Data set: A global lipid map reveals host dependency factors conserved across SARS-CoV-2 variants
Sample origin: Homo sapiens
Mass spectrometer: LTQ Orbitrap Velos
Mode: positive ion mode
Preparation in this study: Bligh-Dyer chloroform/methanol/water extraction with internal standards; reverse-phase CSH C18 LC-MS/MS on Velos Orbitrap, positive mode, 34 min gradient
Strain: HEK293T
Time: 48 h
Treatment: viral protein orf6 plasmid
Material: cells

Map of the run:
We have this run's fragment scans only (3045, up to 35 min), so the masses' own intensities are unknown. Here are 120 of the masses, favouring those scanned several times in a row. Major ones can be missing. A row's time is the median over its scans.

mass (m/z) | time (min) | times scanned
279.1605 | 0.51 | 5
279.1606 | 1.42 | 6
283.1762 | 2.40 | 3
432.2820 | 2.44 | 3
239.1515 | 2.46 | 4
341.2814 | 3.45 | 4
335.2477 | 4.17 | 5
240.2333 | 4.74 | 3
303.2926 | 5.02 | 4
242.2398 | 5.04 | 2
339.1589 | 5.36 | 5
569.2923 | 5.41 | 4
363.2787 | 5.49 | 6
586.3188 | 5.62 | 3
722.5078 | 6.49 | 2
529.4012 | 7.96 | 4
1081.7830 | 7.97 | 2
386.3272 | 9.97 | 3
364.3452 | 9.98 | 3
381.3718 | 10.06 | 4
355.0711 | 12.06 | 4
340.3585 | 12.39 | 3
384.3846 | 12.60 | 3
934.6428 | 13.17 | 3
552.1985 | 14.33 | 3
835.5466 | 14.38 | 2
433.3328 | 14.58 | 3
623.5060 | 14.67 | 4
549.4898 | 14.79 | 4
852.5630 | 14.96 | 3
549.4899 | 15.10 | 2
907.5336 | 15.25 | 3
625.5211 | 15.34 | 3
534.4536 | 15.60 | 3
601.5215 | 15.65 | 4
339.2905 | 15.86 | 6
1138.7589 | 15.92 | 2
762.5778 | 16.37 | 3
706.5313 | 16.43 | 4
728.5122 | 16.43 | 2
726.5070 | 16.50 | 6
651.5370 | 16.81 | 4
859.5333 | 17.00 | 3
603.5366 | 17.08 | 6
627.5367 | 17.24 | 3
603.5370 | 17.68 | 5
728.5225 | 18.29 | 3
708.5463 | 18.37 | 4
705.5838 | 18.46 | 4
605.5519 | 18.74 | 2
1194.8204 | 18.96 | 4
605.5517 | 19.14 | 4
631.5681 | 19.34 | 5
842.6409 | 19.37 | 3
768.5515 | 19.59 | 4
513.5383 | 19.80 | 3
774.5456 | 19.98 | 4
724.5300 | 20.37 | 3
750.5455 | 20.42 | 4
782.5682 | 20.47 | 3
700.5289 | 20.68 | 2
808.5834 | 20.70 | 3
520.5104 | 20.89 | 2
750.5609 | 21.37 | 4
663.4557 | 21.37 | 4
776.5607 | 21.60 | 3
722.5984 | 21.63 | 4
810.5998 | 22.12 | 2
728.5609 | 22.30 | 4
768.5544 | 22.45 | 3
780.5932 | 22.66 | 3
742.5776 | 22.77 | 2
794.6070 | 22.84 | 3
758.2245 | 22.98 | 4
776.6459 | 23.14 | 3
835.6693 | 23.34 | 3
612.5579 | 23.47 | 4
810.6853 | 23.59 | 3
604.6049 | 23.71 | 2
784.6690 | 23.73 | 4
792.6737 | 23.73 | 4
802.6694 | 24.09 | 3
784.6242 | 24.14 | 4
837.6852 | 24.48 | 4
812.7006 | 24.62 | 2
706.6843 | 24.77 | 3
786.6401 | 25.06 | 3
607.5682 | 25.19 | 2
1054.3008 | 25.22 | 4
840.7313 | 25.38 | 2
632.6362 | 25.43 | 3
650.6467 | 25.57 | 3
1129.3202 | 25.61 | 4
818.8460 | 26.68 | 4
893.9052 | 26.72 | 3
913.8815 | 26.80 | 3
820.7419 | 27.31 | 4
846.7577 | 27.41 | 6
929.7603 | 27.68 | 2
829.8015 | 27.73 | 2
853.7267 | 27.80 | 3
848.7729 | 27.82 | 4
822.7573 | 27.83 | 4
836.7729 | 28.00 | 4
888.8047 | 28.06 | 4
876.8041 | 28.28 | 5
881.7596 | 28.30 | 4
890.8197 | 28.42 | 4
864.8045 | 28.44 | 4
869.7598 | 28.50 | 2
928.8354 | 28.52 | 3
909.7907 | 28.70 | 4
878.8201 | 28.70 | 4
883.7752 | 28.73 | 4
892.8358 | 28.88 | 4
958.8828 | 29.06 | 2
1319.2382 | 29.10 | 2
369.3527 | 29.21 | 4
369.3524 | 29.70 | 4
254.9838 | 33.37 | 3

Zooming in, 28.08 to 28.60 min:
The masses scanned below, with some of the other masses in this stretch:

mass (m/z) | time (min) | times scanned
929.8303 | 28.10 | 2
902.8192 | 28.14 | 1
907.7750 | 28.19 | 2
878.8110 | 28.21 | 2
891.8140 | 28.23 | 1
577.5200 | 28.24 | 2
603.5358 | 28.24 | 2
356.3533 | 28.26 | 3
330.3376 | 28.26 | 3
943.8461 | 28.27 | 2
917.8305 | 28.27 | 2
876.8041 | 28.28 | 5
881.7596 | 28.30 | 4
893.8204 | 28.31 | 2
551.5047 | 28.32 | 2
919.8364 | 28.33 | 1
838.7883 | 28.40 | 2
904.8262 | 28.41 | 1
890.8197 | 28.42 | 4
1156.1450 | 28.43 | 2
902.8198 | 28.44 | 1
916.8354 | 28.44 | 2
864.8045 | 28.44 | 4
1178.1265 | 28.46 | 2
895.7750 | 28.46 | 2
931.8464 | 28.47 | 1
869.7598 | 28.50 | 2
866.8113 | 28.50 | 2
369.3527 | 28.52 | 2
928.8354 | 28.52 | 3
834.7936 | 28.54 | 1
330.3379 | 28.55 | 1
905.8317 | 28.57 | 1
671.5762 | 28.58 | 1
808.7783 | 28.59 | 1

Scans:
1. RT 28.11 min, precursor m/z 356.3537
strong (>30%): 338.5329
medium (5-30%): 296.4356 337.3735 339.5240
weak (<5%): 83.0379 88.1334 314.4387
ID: Tentative composition C22H46NO2+. This scan alone may not settle the call. Some main peaks are unassigned, so the spectrum may be mixed.

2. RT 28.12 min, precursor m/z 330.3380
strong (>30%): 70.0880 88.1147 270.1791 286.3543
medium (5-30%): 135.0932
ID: Tentative composition C20H44NO2+. Some main peaks are unassigned, so the spectrum may be mixed.

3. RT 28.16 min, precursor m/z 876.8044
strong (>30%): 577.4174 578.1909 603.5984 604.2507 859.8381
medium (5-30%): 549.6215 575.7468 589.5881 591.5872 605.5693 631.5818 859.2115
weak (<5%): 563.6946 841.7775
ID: Tentative composition C55H106NO6+. Some main peaks are unassigned, so the spectrum may be mixed.

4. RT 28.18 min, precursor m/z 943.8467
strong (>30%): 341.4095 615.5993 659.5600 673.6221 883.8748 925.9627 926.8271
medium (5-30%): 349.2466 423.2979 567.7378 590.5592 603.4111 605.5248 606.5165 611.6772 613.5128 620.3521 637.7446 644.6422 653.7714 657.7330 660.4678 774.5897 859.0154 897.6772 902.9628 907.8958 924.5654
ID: Tentative composition C59H111N2O6+. Another ion of the same compound would help confirm this.

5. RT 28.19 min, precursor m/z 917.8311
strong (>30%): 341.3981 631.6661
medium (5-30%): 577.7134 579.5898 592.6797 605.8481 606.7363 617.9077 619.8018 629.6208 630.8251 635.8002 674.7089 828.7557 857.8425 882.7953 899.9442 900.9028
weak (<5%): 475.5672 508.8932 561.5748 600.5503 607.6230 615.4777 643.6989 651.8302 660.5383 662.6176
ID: Tentative composition C57H109N2O6+. Another ion of the same compound would help confirm this.

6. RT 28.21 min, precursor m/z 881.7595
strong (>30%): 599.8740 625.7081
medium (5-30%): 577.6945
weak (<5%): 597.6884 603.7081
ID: Composition C55H102NaO6+; not identified further. This scan alone may not settle the call. Some main peaks are unassigned, so the spectrum may be mixed.

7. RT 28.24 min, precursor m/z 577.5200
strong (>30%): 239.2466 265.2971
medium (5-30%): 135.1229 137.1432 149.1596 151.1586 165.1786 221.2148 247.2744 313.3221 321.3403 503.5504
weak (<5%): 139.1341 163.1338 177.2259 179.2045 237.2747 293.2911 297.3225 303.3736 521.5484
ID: Composition C37H69O4+; not identified further. This scan alone may not settle the call. Some main peaks are unassigned, so the spectrum may be mixed.

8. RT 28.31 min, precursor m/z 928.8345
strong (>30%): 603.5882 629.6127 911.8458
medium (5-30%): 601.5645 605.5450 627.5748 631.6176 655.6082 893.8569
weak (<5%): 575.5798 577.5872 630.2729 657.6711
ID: Composition C59H110NO6+; not identified further. This scan alone may not settle the call.

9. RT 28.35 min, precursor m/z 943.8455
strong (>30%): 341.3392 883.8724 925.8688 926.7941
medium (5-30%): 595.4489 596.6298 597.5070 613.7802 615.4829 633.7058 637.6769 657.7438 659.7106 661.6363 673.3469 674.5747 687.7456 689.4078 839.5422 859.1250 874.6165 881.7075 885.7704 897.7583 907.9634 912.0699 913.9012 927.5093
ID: Tentative composition C59H111N2O6+. Another ion of the same compound would help confirm this.

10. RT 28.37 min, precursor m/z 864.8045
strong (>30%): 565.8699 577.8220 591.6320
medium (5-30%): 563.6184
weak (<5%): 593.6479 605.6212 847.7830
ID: Tentative composition C54H106NO6+. Some main peaks are unassigned, so the spectrum may be mixed.

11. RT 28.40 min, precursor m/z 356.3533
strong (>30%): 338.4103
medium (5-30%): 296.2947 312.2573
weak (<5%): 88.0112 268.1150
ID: Composition C22H46NO2+; not identified further. Some main peaks are unassigned, so the spectrum may be mixed.

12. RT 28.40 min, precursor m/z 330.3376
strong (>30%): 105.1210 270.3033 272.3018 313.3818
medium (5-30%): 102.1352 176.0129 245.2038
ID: Tentative composition C20H44NO2+. Some main peaks are unassigned, so the spectrum may be mixed.

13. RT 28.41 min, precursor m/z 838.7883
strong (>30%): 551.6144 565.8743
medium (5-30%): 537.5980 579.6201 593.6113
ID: Tentative composition C52H104NO6+. Some main peaks are unassigned, so the spectrum may be mixed.

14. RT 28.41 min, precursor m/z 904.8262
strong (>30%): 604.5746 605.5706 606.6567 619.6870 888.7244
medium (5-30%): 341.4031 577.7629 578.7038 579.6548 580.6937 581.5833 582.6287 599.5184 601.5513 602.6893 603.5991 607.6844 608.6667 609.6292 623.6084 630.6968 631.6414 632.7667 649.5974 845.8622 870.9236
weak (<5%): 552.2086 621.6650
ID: Tentative composition C57H108NO6+. The selected precursor is its M+2 isotope peak.

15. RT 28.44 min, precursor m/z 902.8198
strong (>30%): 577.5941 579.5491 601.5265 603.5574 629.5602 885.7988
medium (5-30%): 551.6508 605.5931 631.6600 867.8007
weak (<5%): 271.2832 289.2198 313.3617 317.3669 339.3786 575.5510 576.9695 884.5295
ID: Composition C57H108NO6+; not identified further.

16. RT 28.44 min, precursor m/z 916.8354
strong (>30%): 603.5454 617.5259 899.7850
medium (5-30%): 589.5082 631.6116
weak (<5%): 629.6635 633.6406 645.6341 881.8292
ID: Composition C58H110NO6+; not identified further. This scan alone may not settle the call.

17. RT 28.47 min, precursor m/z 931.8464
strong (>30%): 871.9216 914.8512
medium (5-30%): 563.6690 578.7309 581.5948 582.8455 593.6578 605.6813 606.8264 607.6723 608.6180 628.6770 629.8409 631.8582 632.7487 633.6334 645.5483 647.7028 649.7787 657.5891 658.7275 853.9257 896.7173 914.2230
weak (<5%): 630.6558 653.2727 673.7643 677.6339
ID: Tentative composition C58H111N2O6+. Another ion of the same compound would help confirm this. Some main peaks are unassigned, so the spectrum may be mixed.

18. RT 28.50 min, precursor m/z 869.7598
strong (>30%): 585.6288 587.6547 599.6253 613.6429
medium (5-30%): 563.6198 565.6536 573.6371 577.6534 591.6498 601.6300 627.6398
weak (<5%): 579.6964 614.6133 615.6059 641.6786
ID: Composition C54H102NaO6+; not identified further. This scan alone may not settle the call.

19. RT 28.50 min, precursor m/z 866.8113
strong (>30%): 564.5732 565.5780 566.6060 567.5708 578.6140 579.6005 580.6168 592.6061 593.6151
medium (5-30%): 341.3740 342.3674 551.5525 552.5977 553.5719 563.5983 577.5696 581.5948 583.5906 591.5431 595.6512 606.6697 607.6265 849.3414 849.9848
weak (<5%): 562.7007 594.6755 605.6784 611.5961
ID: Tentative composition C54H106NO6+. The selected precursor is its M+2 isotope peak.

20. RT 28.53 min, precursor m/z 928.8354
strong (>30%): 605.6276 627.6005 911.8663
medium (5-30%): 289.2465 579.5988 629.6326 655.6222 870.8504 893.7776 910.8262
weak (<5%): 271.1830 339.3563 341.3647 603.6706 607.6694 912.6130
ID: Composition C59H110NO6+; not identified further.

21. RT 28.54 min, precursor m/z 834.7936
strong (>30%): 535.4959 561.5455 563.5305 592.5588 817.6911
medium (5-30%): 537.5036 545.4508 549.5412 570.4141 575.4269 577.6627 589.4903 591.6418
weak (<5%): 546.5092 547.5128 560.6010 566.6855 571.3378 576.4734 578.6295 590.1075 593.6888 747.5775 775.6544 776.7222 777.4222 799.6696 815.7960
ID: Tentative composition C53H104NO5+.

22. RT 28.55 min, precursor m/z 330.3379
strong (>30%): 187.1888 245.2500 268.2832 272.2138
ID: Composition C20H44NO2+; not identified further. Some main peaks are unassigned, so the spectrum may be mixed.

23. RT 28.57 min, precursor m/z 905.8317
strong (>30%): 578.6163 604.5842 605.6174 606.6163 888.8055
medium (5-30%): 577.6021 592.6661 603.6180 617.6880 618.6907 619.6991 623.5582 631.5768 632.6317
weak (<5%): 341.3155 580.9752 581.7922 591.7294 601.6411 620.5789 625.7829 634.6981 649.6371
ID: Tentative composition C56H109N2O6+. Another ion of the same compound would help confirm this.

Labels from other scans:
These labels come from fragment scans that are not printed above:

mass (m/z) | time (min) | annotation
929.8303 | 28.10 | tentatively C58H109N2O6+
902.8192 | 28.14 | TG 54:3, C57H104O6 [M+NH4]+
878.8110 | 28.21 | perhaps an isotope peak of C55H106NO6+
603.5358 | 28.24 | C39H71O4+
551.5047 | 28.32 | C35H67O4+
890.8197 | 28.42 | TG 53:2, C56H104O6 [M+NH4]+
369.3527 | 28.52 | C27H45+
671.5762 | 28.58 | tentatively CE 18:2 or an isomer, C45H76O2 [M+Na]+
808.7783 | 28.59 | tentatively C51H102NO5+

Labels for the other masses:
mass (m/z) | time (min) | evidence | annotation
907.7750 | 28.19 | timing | probably [M+Na]+ of the molecule that gives 902.8192 (TG 54:3)
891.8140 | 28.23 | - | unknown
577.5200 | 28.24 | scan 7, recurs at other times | probably C37H69O4+ (the spectrum may be mixed) (perhaps background, or a peak's tail)
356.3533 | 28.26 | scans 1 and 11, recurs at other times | tentatively C22H46NO2+ (the spectrum may be mixed) (perhaps background, or a peak's tail)
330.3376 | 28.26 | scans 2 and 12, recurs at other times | tentatively C20H44NO2+ (the spectrum may be mixed) (perhaps background, or a peak's tail)
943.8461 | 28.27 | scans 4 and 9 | tentatively C59H111N2O6+
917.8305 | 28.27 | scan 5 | tentatively C57H109N2O6+
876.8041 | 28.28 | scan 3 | tentatively C55H106NO6+ (the spectrum may be mixed)
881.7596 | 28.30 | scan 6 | probably C55H102NaO6+ (the spectrum may be mixed)
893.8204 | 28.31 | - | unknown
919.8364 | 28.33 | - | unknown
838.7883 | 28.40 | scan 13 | tentatively C52H104NO6+ (the spectrum may be mixed)
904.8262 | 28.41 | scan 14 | perhaps an isotope peak of C57H108NO6+
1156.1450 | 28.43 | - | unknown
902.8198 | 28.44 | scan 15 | probably C57H108NO6+
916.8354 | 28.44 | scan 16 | probably C58H110NO6+
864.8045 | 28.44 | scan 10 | tentatively C54H106NO6+ (the spectrum may be mixed)
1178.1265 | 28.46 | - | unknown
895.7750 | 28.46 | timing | probably [M+Na]+ of the molecule that gives 890.8197 (TG 53:2)
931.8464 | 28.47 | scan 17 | tentatively C58H111N2O6+ (the spectrum may be mixed)
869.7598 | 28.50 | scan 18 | probably C54H102NaO6+
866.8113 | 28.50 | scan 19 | perhaps an isotope peak of C54H106NO6+
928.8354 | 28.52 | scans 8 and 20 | probably C59H110NO6+
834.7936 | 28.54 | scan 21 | tentatively C53H104NO5+
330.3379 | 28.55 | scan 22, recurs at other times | probably C20H44NO2+ (the spectrum may be mixed) (perhaps background, or a peak's tail)
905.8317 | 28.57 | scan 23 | tentatively C56H109N2O6+

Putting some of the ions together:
- At 28.14 min, 2 masses probably come from one molecule, TG 54:3 (C57H104O6): 902.8192 [M+NH4]+ and 907.7750 [M+Na]+.
- At 28.42 min, 2 masses probably come from one molecule, TG 53:2 (C56H104O6): 890.8197 [M+NH4]+ and 895.7750 [M+Na]+.